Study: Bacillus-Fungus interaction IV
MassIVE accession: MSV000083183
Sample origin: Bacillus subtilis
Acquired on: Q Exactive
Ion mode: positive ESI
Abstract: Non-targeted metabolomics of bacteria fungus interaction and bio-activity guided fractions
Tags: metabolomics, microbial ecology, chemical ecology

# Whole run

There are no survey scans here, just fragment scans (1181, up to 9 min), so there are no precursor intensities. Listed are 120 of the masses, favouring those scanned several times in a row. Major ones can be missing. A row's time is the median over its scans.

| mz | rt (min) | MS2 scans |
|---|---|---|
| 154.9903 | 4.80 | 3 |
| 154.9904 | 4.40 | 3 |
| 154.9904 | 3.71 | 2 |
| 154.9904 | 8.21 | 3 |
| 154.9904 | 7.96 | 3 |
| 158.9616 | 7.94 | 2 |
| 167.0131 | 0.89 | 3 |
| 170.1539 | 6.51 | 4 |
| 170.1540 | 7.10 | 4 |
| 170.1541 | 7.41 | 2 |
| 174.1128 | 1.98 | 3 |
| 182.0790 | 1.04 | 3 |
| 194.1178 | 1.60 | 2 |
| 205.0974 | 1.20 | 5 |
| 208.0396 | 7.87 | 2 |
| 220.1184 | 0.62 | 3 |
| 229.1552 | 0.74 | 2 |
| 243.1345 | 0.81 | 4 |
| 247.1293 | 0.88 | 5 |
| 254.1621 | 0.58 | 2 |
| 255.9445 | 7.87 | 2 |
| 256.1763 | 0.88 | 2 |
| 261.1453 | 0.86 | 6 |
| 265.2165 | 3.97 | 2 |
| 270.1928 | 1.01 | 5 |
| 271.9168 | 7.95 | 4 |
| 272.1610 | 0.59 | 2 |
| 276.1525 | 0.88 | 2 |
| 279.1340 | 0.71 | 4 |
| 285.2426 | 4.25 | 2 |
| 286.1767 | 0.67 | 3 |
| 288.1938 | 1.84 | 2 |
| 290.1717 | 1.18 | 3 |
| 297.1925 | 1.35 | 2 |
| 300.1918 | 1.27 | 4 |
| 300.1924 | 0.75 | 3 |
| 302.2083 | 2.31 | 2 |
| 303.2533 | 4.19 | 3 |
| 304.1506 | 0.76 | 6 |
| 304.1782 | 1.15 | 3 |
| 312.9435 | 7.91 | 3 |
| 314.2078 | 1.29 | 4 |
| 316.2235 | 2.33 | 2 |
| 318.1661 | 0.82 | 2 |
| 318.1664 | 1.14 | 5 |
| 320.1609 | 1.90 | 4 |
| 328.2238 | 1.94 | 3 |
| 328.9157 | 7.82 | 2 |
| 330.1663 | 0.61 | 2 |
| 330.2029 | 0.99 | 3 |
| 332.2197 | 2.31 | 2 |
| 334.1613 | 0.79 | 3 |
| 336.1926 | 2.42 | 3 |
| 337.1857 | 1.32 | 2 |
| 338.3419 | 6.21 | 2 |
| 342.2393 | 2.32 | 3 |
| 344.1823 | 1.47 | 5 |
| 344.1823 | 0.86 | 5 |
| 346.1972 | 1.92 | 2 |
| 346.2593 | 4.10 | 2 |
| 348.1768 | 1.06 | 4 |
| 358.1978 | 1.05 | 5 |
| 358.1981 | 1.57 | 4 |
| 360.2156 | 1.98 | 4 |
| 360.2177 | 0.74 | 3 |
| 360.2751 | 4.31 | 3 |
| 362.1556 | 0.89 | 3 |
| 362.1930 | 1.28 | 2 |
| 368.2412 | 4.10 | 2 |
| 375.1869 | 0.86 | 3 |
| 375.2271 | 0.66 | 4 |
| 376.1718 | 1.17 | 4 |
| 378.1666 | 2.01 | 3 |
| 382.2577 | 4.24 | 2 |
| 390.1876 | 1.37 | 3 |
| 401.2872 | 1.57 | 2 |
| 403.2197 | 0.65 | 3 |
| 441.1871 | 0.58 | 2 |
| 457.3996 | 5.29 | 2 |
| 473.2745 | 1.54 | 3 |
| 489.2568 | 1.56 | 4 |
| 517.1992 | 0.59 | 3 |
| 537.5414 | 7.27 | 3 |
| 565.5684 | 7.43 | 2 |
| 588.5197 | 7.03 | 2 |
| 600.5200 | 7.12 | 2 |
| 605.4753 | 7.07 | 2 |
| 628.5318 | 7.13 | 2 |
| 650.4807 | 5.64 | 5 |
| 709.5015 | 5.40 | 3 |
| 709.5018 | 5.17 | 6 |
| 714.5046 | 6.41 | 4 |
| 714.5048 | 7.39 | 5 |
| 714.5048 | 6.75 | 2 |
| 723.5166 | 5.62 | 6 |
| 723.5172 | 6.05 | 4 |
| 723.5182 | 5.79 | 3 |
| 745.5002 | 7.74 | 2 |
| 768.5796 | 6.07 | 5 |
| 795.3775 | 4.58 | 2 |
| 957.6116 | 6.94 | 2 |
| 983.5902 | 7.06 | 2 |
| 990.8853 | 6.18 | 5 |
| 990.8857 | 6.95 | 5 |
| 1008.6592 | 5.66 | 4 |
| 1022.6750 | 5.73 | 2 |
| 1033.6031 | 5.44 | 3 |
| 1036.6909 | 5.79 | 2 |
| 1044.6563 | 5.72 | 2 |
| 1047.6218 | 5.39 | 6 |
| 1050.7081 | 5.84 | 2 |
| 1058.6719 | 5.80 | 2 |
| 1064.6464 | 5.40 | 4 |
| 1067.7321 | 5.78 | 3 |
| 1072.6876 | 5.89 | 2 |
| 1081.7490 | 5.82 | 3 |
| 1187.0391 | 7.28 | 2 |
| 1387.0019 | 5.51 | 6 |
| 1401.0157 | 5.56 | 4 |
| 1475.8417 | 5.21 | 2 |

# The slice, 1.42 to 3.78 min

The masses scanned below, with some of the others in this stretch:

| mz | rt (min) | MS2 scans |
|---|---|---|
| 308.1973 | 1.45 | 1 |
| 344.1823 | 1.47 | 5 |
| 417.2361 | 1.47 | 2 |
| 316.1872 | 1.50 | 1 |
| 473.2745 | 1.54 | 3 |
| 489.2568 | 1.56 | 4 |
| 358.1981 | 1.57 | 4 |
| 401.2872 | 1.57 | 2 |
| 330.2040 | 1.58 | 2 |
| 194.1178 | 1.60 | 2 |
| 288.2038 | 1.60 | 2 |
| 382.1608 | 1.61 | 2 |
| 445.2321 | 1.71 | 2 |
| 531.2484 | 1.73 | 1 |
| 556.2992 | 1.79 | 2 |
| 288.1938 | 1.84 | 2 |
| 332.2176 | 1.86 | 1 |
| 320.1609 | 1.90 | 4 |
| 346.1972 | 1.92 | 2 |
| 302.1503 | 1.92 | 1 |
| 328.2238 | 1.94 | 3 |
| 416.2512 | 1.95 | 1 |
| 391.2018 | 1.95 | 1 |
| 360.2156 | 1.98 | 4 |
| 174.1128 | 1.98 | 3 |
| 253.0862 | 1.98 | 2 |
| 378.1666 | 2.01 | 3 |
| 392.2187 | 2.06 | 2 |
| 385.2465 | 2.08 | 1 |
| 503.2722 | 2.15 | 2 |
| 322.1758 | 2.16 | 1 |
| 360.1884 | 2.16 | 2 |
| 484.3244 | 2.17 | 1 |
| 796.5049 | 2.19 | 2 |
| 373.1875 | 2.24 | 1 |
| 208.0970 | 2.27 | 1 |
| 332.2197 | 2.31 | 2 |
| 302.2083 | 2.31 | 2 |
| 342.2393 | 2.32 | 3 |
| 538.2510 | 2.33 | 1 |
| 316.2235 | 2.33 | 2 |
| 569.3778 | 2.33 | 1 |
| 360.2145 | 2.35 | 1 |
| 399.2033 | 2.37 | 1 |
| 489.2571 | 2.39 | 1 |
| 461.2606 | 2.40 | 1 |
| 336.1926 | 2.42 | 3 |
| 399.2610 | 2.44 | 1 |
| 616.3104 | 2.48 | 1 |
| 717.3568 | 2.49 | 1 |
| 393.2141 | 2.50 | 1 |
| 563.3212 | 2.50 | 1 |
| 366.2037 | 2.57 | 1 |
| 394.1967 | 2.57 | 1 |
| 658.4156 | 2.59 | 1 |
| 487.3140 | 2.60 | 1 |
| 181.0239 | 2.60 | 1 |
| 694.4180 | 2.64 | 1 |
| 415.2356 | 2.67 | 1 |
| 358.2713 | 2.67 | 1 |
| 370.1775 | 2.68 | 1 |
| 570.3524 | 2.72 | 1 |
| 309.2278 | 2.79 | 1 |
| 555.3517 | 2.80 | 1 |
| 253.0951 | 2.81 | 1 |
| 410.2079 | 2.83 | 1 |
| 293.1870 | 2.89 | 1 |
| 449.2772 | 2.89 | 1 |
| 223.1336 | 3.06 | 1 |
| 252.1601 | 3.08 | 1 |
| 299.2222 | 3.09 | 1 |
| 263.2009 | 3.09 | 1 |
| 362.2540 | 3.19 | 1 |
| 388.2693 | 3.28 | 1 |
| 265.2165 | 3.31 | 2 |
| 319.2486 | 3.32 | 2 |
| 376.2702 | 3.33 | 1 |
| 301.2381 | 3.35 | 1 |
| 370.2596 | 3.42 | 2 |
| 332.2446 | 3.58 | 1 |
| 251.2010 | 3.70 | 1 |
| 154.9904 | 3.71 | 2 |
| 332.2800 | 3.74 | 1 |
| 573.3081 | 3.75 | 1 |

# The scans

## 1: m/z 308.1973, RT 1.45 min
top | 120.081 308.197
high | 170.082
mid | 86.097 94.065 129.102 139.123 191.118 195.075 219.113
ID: The ion is C16H26N3O3+. Confidence 0.92.
Peaks: 308.197 C16H26N3O3+ precursor; 219.113 C12H15N2O2+ (C4H11NO lost); 191.118 C11H15N2O+ (C5H11NO2 lost); 170.082 C8H12NO3+ (C8H14N2 lost); 139.123 C8H15N2+ (C8H11NO3 lost); 129.102 C6H13N2O+ (C10H13NO2 lost); 120.081 C8H10N+ (C8H16N2O3 lost); 94.065 C6H8N+; 86.097 C5H12N+

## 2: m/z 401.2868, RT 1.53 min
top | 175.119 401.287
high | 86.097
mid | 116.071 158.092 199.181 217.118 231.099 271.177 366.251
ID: leucylisoleucylarginine, CCC(C)C(NC(=O)C(N)CC(C)C)C(=O)NC(CCCN=C(N)N)C(=O)O or a close isomer (C18H36N6O4, [M+H]+). Confidence 0.94. Likely class: Polypeptides.
Peaks: 401.287 C18H37N6O4+ precursor; 366.251 C18H32N5O3+ (H2O + NH3 lost); 271.177 C12H23N4O3+ (C6H14N2O lost); 217.118 C9H17N2O4+ (C9H20N4 lost); 199.181 C11H23N2O+; 175.119 C6H15N4O2+; 158.092 C6H12N3O2+; 116.071 C5H10NO2+; 86.097 C5H12N+

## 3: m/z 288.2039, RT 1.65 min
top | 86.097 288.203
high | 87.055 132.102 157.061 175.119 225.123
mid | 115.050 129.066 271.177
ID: Likely formula C12H25N5O3 ([M+H]+, ion C12H26N5O3+). Confidence 0.91. Likely class: Carboxylic acids and derivatives.
Peaks: 288.203 C12H26N5O3+ precursor; 271.177 C12H23N4O3+ (NH3 lost); 175.119 C6H15N4O2+ (C6H11NO lost); 157.061 C6H9N2O3+ (C6H17N3 lost); 132.102 C6H14NO2+ (C6H12N4O lost); 129.066 C5H9N2O2+ (C7H17N3O lost); 115.050 C4H7N2O2+ (C8H19N3O lost); 87.055 C3H7N2O+; 86.097 C5H12N+

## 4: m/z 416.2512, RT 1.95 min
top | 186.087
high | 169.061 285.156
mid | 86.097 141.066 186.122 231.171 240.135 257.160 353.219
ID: Likely formula C18H33N5O6 ([M+H]+, ion C18H34N5O6+). Confidence 1.00.
Peaks: 353.219 C17H29N4O4+ (CH5NO2 lost); 285.156 C12H21N4O4+ (C6H13NO2 lost); 257.160 C11H21N4O3+ (C7H13NO3 lost); 240.135 C11H18N3O3+ (C7H16N2O3 lost); 231.171 C11H23N2O3+ (C7H11N3O3 lost); 186.087 C7H12N3O3+; 169.061 C7H9N2O3+; 141.066 C6H9N2O2+; 86.097 C5H12N+

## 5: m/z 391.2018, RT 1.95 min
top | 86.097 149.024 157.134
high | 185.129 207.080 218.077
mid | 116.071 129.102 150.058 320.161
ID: Likely formula C16H30N4O5S ([M+H]+, ion C16H31N4O5S+). Confidence 0.94. Likely class: Polypeptides.
Structure candidates for C16H30N4O5S [M+H]+, most likely first: CSCCC(NC(=O)CNC(=O)C(CC(C)C)NC(=O)C(C)N)C(=O)O (in silico), p=0.07; CCC(C)C(NC(=O)C(C)N)C(=O)NCC(=O)NC(CCSC)C(=O)O (in silico), p=0.03; not listed, p=0.90
Peaks: 218.077 C7H12N3O5+ (C9H19NS lost); 185.129 C9H17N2O2+; 157.134 C8H17N2O+; 150.058 C5H12NO2S+; 149.024 C8H5O3+; 129.102 C6H13N2O+; 116.071 C5H10NO2+; 86.097 C5H12N+

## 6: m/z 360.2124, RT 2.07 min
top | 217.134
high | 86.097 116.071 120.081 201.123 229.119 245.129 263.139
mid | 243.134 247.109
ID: Likely formula C16H29N3O6 ([M+H]+, ion C16H30N3O6+). Confidence 0.97.
Peaks: 263.139 C14H19N2O3+; 247.109 C13H15N2O3+; 245.129 C14H17N2O2+; 243.134 C11H19N2O4+ (C5H11NO2 lost); 229.119 C10H17N2O4+ (C6H13NO2 lost); 217.134 C13H17N2O+; 201.123 C9H17N2O3+ (C7H13NO3 lost); 120.081 C8H10N+; 116.071 C5H10NO2+; 86.097 C5H12N+

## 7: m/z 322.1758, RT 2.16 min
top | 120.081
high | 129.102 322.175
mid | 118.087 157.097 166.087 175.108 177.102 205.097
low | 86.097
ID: Likely formula C16H23N3O4 ([M+H]+, ion C16H24N3O4+). Confidence 1.00.
Peaks: 322.175 C16H24N3O4+ precursor; 205.097 C11H13N2O2+ (C5H11NO2 lost); 177.102 C10H13N2O+ (C6H11NO3 lost); 175.108 C7H15N2O3+ (C9H9NO lost); 166.087 C9H12NO2+ (C7H12N2O2 lost); 157.097 C7H13N2O2+ (C9H11NO2 lost); 129.102 C6H13N2O+ (C10H11NO3 lost); 120.081 C8H10N+; 118.087 C5H12NO2+

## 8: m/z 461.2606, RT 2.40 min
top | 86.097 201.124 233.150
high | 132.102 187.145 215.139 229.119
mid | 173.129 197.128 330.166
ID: Likely formula C20H36N4O8 ([M+H]+, ion C20H37N4O8+). Confidence 0.92.
Peaks: 330.166 C14H24N3O6+ (C6H13NO2 lost); 233.150 C10H21N2O4+; 229.119 C10H17N2O4+; 215.139 C10H19N2O3+; 201.124 C9H17N2O3+; 197.128 C10H17N2O2+; 187.145 C9H19N2O2+; 173.129 C8H17N2O2+; 132.102 C6H14NO2+; 86.097 C5H12N+

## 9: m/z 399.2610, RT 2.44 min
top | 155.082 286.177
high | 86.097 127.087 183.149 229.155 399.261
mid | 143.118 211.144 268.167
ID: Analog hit: diprotin A | CCC(C)C(N)C(=O)N1CCCC1C(=O)NC(C(=O)O)C(C)CC | [M+H]+ | delta +57.0215 | +C2H3NO. That gives C19H34N4O5 ([M+H]+). The scaffold is a hypothesis.
Peaks: 399.261 C19H35N4O5+ precursor; 286.177 C13H24N3O4+ (C6H11NO lost); 268.167 C13H22N3O3+ (C6H13NO2 lost); 229.155 C11H21N2O3+ (C8H14N2O2 lost); 211.144 C11H19N2O2+ (C8H16N2O3 lost); 183.149 C10H19N2O+; 155.082 C7H11N2O2+; 143.118 C7H15N2O+; 127.087 C6H11N2O+; 86.097 C5H12N+

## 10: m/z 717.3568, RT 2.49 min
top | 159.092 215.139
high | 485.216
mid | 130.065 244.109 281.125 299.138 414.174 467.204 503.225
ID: Likely formula C33H48N8O10 ([M+H]+, ion C33H49N8O10+). Confidence 0.88. Likely class: Polypeptides.
Peaks: 503.225 C23H31N6O7+; 414.174 C15H24N7O7+; 244.109 C13H14N3O2+; 215.139 C10H19N2O3+; 159.092 C10H11N2+; 130.065 C9H8N+

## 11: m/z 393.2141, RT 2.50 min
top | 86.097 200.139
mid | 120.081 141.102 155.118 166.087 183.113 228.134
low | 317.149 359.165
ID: Likely formula C19H28N4O5 ([M+H]+, ion C19H29N4O5+). Confidence 1.00. Likely class: Polypeptides.
Structure candidates for C19H28N4O5 [M+H]+, most likely first: Asn-Ile-Phe, CCC(C)C(NC(=O)C(N)CC(N)=O)C(=O)NC(Cc1ccccc1)C(=O)O, p=0.06; Asn-Leu-Phe, CC(C)CC(NC(=O)C(N)CC(N)=O)C(=O)NC(Cc1ccccc1)C(=O)O, p=0.05; not listed, p=0.89
Peaks: 228.134 C10H18N3O3+ (C9H11NO2 lost); 200.139 C9H18N3O2+ (C10H11NO3 lost); 183.113 C9H15N2O2+; 166.087 C9H12NO2+; 155.118 C8H15N2O+; 141.102 C7H13N2O+; 120.081 C8H10N+; 86.097 C5H12N+

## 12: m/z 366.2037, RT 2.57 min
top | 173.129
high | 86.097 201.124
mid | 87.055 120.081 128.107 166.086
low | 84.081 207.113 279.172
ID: [M+H]+ of C18H27N3O5; a weak lead is Ser-Leu-Phe, CC(C)CC(NC(=O)C(N)CO)C(=O)NC(Cc1ccccc1)C(=O)O or something close to it. Confidence 0.53. Likely class: Polypeptides.
Structure candidates for C18H27N3O5 [M+H]+, most likely first: Ser-Leu-Phe, CC(C)CC(NC(=O)C(N)CO)C(=O)NC(Cc1ccccc1)C(=O)O, p=0.26; Ser-Ile-Phe, CCC(C)C(NC(=O)C(N)CO)C(=O)NC(Cc1ccccc1)C(=O)O, p=0.07; not listed, p=0.67
Peaks: 201.124 C9H17N2O3+ (C9H11NO2 lost); 173.129 C8H17N2O2+ (C10H11NO3 lost); 166.086 C9H12NO2+; 128.107 C7H14NO+; 120.081 C8H10N+; 87.055 C3H7N2O+; 86.097 C5H12N+

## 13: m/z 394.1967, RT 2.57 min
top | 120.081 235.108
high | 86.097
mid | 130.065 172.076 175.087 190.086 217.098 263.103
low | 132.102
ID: Likely formula C19H27N3O6 ([M+H]+, ion C19H28N3O6+). Confidence 1.00. Likely class: Polypeptides.
Peaks: 263.103 C13H15N2O4+ (C6H13NO2 lost); 235.108 C12H15N2O3+ (C7H13NO3 lost); 217.098 C12H13N2O2+ (C7H15NO4 lost); 190.086 C11H12NO2+; 175.087 C10H11N2O+; 172.076 C11H10NO+; 132.102 C6H14NO2+; 130.065 C9H8N+; 120.081 C8H10N+; 86.097 C5H12N+

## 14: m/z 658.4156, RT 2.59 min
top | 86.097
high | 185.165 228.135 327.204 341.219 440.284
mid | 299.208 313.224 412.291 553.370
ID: Likely formula C30H55N7O9 ([M+H]+, ion C30H56N7O9+). Confidence 0.98.
Peaks: 553.370 C27H49N6O6+ (C3H7NO3 lost); 327.204 C15H27N4O4+; 313.224 C15H29N4O3+; 299.208 C14H27N4O3+; 228.135 C10H18N3O3+; 185.165 C10H21N2O+; 86.097 C5H12N+

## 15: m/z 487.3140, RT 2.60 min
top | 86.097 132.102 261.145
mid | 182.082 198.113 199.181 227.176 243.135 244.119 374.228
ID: Likely formula C23H42N4O7 ([M+H]+, ion C23H43N4O7+). A better scan would help confirm this. Confidence 0.79.
Peaks: 374.228 C17H32N3O6+ (C6H11NO lost); 261.145 C11H21N2O5+; 244.119 C11H18NO5+; 243.135 C11H19N2O4+; 227.176 C12H23N2O2+; 199.181 C11H23N2O+; 198.113 C10H16NO3+; 182.082 C9H12NO3+; 132.102 C6H14NO2+; 86.097 C5H12N+

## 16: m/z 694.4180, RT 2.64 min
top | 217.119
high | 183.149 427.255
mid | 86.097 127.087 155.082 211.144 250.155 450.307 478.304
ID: Ion formula probably C33H56N7O9+. Confidence 0.63.
Peaks: 478.304 C24H40N5O5+; 427.255 C20H35N4O6+; 250.155 C13H20N3O2+; 217.119 C9H17N2O4+; 211.144 C11H19N2O2+; 183.149 C10H19N2O+; 155.082 C7H11N2O2+; 127.087 C6H11N2O+; 86.097 C5H12N+

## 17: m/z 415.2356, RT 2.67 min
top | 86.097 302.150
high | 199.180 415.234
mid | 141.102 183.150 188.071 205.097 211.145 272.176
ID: [M+H]+ of C22H30N4O4; a weak lead is CC(C)CC(N)C(=O)N1CCCC1C(=O)NC(Cc1c[nH]c2ccccc12)C(=O)O or something close to it. Confidence 0.52. Likely class: Carboxylic acids and derivatives.
Structure candidates for C22H30N4O4 [M+H]+, most likely first: CC(C)CC(N)C(=O)N1CCCC1C(=O)NC(Cc1c[nH]c2ccccc12)C(=O)O, p=0.25; CCC(C)C(N)C(=O)N1CCCC1C(=O)NC(Cc1c[nH]c2ccccc12)C(=O)O, p=0.18; not listed, p=0.57
Peaks: 415.234 C22H31N4O4+ precursor; 302.150 C16H20N3O3+ (C6H11NO lost); 272.176 C16H22N3O+ (C6H9NO3 lost); 211.145 C11H19N2O2+; 205.097 C11H13N2O2+; 199.180 C11H23N2O+; 188.071 C11H10NO2+; 183.150 C10H19N2O+; 141.102 C7H13N2O+; 86.097 C5H12N+

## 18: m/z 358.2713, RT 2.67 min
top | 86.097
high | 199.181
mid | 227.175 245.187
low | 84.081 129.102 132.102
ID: Likely formula C18H35N3O4 ([M+H]+, ion C18H36N3O4+). Confidence 0.99.
Structure candidates for C18H35N3O4 [M+H]+, most likely first: Leu-leu-leu, CC(C)CC(N)C(=O)NC(CC(C)C)C(=O)NC(CC(C)C)C(=O)O, p=0.15; Ile-Ile-Ile, CCC(C)C(N)C(=O)NC(C(=O)NC(C(=O)O)C(C)CC)C(C)CC, p=0.04; not listed, p=0.81
Peaks: 245.187 C12H25N2O3+ (C6H11NO lost); 227.175 C12H23N2O2+ (C6H13NO2 lost); 199.181 C11H23N2O+ (C7H13NO3 lost); 86.097 C5H12N+

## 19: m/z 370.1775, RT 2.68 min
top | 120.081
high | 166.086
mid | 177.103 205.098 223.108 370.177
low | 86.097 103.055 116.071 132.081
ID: Likely Phe-Gly-Phe, NC(Cc1ccccc1)C(=O)NCC(=O)NC(Cc1ccccc1)C(=O)O or a close isomer (C20H23N3O4, [M+H]+). Confidence 0.77.
Peaks: 370.177 C20H24N3O4+ precursor; 223.108 C11H15N2O3+ (C9H9NO lost); 205.098 C11H13N2O2+ (C9H11NO2 lost); 177.103 C10H13N2O+ (C10H11NO3 lost); 166.086 C9H12NO2+; 120.081 C8H10N+

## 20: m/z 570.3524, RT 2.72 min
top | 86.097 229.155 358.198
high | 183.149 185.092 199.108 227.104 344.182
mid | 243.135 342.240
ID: Ion formula probably C27H48N5O8+. Confidence 0.58.
Peaks: 358.198 C16H28N3O6+; 344.182 C15H26N3O6+; 342.240 C17H32N3O4+; 243.135 C11H19N2O4+; 229.155 C11H21N2O3+; 227.104 C10H15N2O4+; 199.108 C9H15N2O3+; 185.092 C8H13N2O3+; 183.149 C10H19N2O+; 86.097 C5H12N+

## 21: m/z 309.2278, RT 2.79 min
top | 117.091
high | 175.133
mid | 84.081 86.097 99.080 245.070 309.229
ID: Low-mass fragments fit 117.091 C6H13O2+, 99.080 C6H11O+, 86.097 C5H12N+, 84.081 C5H10N+.

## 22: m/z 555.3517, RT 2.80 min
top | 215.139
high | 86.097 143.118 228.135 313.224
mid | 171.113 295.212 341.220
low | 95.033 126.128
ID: Ion formula probably C26H47N6O7+. Confidence 0.66.
Peaks: 341.220 C16H29N4O4+; 313.224 C15H29N4O3+; 228.135 C10H18N3O3+; 215.139 C10H19N2O3+; 171.113 C8H15N2O2+; 143.118 C7H15N2O+; 86.097 C5H12N+

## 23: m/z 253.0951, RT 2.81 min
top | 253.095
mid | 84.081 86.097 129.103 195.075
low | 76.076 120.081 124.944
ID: The ion is C13H14N2NaO2+. This ion alone may not settle the call.

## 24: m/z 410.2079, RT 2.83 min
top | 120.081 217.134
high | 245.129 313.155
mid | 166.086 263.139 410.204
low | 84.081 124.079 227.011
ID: [M+H]+ of C23H27N3O4; a weak lead is Pro-Phe-Phe, O=C(O)C(Cc1ccccc1)NC(=O)C(Cc1ccccc1)NC(=O)C1CCCN1 or something close to it. Confidence 0.67. Likely class: Carboxylic acids and derivatives.
Peaks: 410.204 C23H28N3O4+ precursor; 313.155 C18H21N2O3+ (C5H7NO lost); 263.139 C14H19N2O3+ (C9H9NO lost); 245.129 C14H17N2O2+ (C9H11NO2 lost); 217.134 C13H17N2O+ (C10H11NO3 lost); 166.086 C9H12NO2+; 120.081 C8H10N+

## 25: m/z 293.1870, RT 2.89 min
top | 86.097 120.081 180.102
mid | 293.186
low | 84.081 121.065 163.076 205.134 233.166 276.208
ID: Likely COC(=O)C(Cc1ccccc1)NC(=O)C(N)CC(C)C or a close isomer (C16H24N2O3, [M+H]+). Confidence 0.70. Likely class: Carboxylic acids and derivatives.
Peaks: 293.186 C16H25N2O3+ precursor; 180.102 C10H14NO2+ (C6H11NO lost); 120.081 C8H10N+ (C8H15NO3 lost); 86.097 C5H12N+

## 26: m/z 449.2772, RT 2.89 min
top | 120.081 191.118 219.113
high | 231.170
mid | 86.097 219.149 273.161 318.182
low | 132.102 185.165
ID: Likely formula C23H36N4O5 ([M+H]+, ion C23H37N4O5+). Confidence 0.96. Likely class: Polypeptides.
Peaks: 318.182 C17H24N3O3+ (C6H13NO2 lost); 273.161 C16H21N2O2+ (C7H16N2O3 lost); 231.170 C11H23N2O3+; 219.149 C13H19N2O+; 219.113 C12H15N2O2+; 191.118 C11H15N2O+; 132.102 C6H14NO2+; 120.081 C8H10N+; 86.097 C5H12N+

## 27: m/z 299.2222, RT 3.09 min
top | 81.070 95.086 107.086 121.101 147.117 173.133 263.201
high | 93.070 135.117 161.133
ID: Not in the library, but it fragments like 8-hydroxy-8-(3-octyloxiran-2-yl)octanoic acid (CCCCCCCCC1OC1C(O)CCCCCCC(=O)O) offset by -16.0313 = -CH4. Likely C17H30O4, observed as [M+H]+. The link is tentative.
Peaks: 263.201 C17H27O2+ (2 H2O lost); 161.133 C12H17+; 147.117 C11H15+; 135.117 C10H15+ (C7H16O4 lost); 121.101 C9H13+ (C8H18O4 lost); 107.086 C8H11+ (C9H20O4 lost); 95.086 C7H11+; 93.070 C7H9+; 81.070 C6H9+

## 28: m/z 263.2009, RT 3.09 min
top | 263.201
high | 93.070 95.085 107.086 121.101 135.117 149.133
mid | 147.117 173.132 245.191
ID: Comes out with scan 27, and together they fit one molecule, C17H30O4, as [M+H]+ there and [M+H-2H2O]+ here. That would make the ion C17H27O2+.
Peaks: 263.201 C17H27O2+ precursor; 245.191 C17H25O+ (H2O lost); 173.132 C13H17+ (C4H10O2 lost); 149.133 C11H17+ (C6H10O2 lost); 147.117 C11H15+ (C6H12O2 lost); 135.117 C10H15+ (C7H12O2 lost); 121.101 C9H13+ (C8H14O2 lost); 107.086 C8H11+ (C9H16O2 lost); 95.085 C7H11+ (C10H16O2 lost); 93.070 C7H9+ (C10H18O2 lost)

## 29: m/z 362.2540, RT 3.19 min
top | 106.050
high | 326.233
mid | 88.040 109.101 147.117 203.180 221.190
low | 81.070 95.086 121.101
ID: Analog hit: FA 15:1 amide of serine | [M+H]+ | delta +34.0055 | +H2O2. Likely C18H35NO6, observed as [M+H]+. The scaffold is a hypothesis.
Peaks: 121.101 C9H13+; 109.101 C8H13+; 106.050 C3H8NO3+; 95.086 C7H11+; 88.040 C3H6NO2+; 81.070 C6H9+

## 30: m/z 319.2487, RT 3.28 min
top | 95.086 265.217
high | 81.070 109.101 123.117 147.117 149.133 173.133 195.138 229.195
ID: Likely formula C17H34O5 ([M+H]+, ion C17H35O5+). Confidence 0.97. Likely class: Fatty Acyls.
Peaks: 265.217 C17H29O2+ (3 H2O lost); 229.195 C17H25+; 173.133 C13H17+; 149.133 C11H17+; 147.117 C11H15+; 123.117 C9H15+; 109.101 C8H13+; 95.086 C7H11+; 81.070 C6H9+

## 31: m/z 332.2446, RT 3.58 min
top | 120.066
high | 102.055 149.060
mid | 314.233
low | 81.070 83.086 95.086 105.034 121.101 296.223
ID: Likely formula C17H33NO5 ([M+H]+, ion C17H34NO5+). Confidence 0.99. Likely class: Carboxylic acids and derivatives.
Structure candidates for C17H33NO5 [M+H]+, most likely first: CCCCCCCCCCC(O)CC(=O)NC(C(=O)O)C(C)O (in silico), p=0.06; CC(O)C(NC(=O)CCCCCCCCCCCCO)C(=O)O (in silico), p=0.03; 4-hydroxy-2-(3-hydroxytridecanoylamino)butanoic acid, CCCCCCCCCCC(O)CC(=O)NC(CCO)C(=O)O (in silico), p=0.03; not listed, p=0.88
Peaks: 314.233 C17H32NO4+ (H2O lost); 296.223 C17H30NO3+ (2 H2O lost); 149.060 C9H9O2+; 120.066 C4H10NO3+; 102.055 C4H8NO2+; 95.086 C7H11+

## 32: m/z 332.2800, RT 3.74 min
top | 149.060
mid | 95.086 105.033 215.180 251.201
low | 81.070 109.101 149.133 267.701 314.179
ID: Level 4: C18H38NO4+.
Peaks: 251.201 C16H27O2+; 215.180 C16H23+; 149.133 C11H17+; 109.101 C8H13+; 105.033 C7H5O+; 95.086 C7H11+; 81.070 C6H9+

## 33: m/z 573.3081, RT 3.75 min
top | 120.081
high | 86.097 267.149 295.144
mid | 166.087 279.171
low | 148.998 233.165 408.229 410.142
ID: Likely formula C33H40N4O5 ([M+H]+, ion C33H41N4O5+). Confidence 1.00. Likely class: Polypeptides.
Structure candidates for C33H40N4O5 [M+H]+, most likely first: CC(C)CC(NC(=O)C(Cc1ccccc1)NC(=O)C(N)Cc1ccccc1)C(=O)NC(Cc1ccccc1)C(=O)O (in silico), p=0.15; CCC(C)C(NC(=O)C(Cc1ccccc1)NC(=O)C(N)Cc1ccccc1)C(=O)NC(Cc1ccccc1)C(=O)O (in silico), p=0.06; not listed, p=0.79
Peaks: 408.229 C24H30N3O3+ (C9H11NO2 lost); 295.144 C18H19N2O2+; 279.171 C15H23N2O3+; 267.149 C17H19N2O+; 166.087 C9H12NO2+; 120.081 C8H10N+; 86.097 C5H12N+

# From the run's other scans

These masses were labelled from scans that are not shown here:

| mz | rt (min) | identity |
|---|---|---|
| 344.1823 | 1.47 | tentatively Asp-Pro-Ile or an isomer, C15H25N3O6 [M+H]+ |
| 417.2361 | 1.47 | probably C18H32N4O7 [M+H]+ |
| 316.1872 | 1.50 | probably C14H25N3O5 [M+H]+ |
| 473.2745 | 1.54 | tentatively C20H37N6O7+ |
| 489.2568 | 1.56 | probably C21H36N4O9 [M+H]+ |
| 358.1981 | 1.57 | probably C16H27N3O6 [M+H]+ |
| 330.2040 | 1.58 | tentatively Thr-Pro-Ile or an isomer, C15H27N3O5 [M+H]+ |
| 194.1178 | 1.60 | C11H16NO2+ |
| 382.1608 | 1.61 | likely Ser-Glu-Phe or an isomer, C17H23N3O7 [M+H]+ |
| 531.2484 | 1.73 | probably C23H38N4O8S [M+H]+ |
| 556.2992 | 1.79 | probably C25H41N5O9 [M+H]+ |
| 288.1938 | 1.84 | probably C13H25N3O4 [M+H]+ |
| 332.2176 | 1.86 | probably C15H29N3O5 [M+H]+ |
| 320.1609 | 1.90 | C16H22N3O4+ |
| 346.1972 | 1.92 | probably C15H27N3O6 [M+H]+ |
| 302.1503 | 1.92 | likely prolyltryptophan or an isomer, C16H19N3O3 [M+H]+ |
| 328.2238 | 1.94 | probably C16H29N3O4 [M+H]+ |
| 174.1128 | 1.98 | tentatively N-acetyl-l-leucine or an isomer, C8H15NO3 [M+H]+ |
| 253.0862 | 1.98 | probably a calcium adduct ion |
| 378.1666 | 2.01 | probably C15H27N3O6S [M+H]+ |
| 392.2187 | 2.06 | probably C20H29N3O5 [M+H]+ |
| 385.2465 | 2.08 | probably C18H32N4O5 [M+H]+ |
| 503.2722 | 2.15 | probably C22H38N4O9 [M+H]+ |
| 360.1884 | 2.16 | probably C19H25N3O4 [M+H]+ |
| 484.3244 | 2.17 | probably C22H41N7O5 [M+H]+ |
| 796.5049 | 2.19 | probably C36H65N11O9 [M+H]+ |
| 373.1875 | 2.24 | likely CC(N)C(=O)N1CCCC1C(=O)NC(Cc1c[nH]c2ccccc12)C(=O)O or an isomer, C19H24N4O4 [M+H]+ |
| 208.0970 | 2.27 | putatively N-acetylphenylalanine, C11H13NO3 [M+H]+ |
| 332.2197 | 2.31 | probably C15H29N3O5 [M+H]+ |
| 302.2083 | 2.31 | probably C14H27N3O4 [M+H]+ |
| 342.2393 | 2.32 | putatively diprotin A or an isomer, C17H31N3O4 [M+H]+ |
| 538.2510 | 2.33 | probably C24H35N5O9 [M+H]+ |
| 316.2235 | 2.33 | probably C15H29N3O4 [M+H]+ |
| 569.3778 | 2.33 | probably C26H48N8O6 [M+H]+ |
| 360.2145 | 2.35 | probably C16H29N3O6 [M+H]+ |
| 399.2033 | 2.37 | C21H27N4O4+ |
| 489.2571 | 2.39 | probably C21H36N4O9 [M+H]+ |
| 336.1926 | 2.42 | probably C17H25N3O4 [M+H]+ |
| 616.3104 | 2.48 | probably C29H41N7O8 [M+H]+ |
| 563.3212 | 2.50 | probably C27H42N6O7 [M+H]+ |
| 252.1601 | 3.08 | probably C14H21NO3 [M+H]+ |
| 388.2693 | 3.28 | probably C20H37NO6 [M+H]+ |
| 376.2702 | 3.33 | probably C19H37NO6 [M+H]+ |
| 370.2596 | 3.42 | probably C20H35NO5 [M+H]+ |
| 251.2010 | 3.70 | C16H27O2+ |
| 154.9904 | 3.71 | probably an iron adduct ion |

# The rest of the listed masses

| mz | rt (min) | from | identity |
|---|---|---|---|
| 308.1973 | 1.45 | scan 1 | C16H26N3O3+ |
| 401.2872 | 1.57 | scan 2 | leucylisoleucylarginine or an isomer, C18H36N6O4 [M+H]+ |
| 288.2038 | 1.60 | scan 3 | probably C12H25N5O3 [M+H]+ |
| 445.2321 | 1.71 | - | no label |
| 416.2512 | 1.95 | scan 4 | probably C18H33N5O6 [M+H]+ |
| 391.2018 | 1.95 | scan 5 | probably C16H30N4O5S [M+H]+ |
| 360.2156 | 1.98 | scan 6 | probably C16H29N3O6 [M+H]+ |
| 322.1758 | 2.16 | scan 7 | probably C16H23N3O4 [M+H]+ |
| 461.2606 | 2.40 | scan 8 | probably C20H36N4O8 [M+H]+ |
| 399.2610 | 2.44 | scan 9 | probably C19H34N4O5 [M+H]+ |
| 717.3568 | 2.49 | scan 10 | probably C33H48N8O10 [M+H]+ |
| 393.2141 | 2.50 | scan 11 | probably C19H28N4O5 [M+H]+ |
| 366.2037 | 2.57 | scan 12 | tentatively Ser-Leu-Phe or an isomer, C18H27N3O5 [M+H]+ |
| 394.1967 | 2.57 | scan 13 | probably C19H27N3O6 [M+H]+ |
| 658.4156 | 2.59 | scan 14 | probably C30H55N7O9 [M+H]+ |
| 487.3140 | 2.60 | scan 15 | probably C23H42N4O7 [M+H]+ |
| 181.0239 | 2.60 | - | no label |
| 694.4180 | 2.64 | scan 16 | tentatively C33H56N7O9+ |
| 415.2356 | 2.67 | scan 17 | tentatively CC(C)CC(N)C(=O)N1CCCC1C(=O)NC(Cc1c[nH]c2ccccc12)C(=O)O or an isomer, C22H30N4O4 [M+H]+ |
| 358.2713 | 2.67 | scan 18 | probably C18H35N3O4 [M+H]+ |
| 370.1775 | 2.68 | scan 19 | likely Phe-Gly-Phe or an isomer, C20H23N3O4 [M+H]+ |
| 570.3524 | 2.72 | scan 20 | tentatively C27H48N5O8+ |
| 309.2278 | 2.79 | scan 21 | no label |
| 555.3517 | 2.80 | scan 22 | tentatively C26H47N6O7+ |
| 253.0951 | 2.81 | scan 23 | probably C13H14N2NaO2+ |
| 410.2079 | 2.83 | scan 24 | tentatively Pro-Phe-Phe or an isomer, C23H27N3O4 [M+H]+ |
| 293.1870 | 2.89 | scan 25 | likely COC(=O)C(Cc1ccccc1)NC(=O)C(N)CC(C)C or an isomer, C16H24N2O3 [M+H]+ |
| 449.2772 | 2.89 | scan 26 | probably C23H36N4O5 [M+H]+ |
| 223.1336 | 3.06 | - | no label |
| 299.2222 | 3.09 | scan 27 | probably C17H30O4 [M+H]+ |
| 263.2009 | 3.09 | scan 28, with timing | probably [M+H-2H2O]+ of the molecule that gives 299.2222 (C17H30O4) |
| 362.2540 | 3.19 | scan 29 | probably C18H35NO6 [M+H]+ |
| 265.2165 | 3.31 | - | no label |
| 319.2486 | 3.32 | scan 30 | probably C17H34O5 [M+H]+ |
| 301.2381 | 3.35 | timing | probably [M+H-H2O]+ of the molecule that gives 319.2486 (C17H34O5) |
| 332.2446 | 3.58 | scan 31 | probably C17H33NO5 [M+H]+ |
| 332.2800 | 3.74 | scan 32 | C18H38NO4+ |
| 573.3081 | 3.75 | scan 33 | probably C33H40N4O5 [M+H]+ |

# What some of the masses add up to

- At 3.09 min, 2 masses probably come from one molecule, C17H30O4: 299.2222 [M+H]+ and 263.2009 [M+H-2H2O]+.
- At 3.32 min, 2 masses probably come from one molecule, C17H34O5: 319.2486 [M+H]+ and 301.2381 [M+H-H2O]+.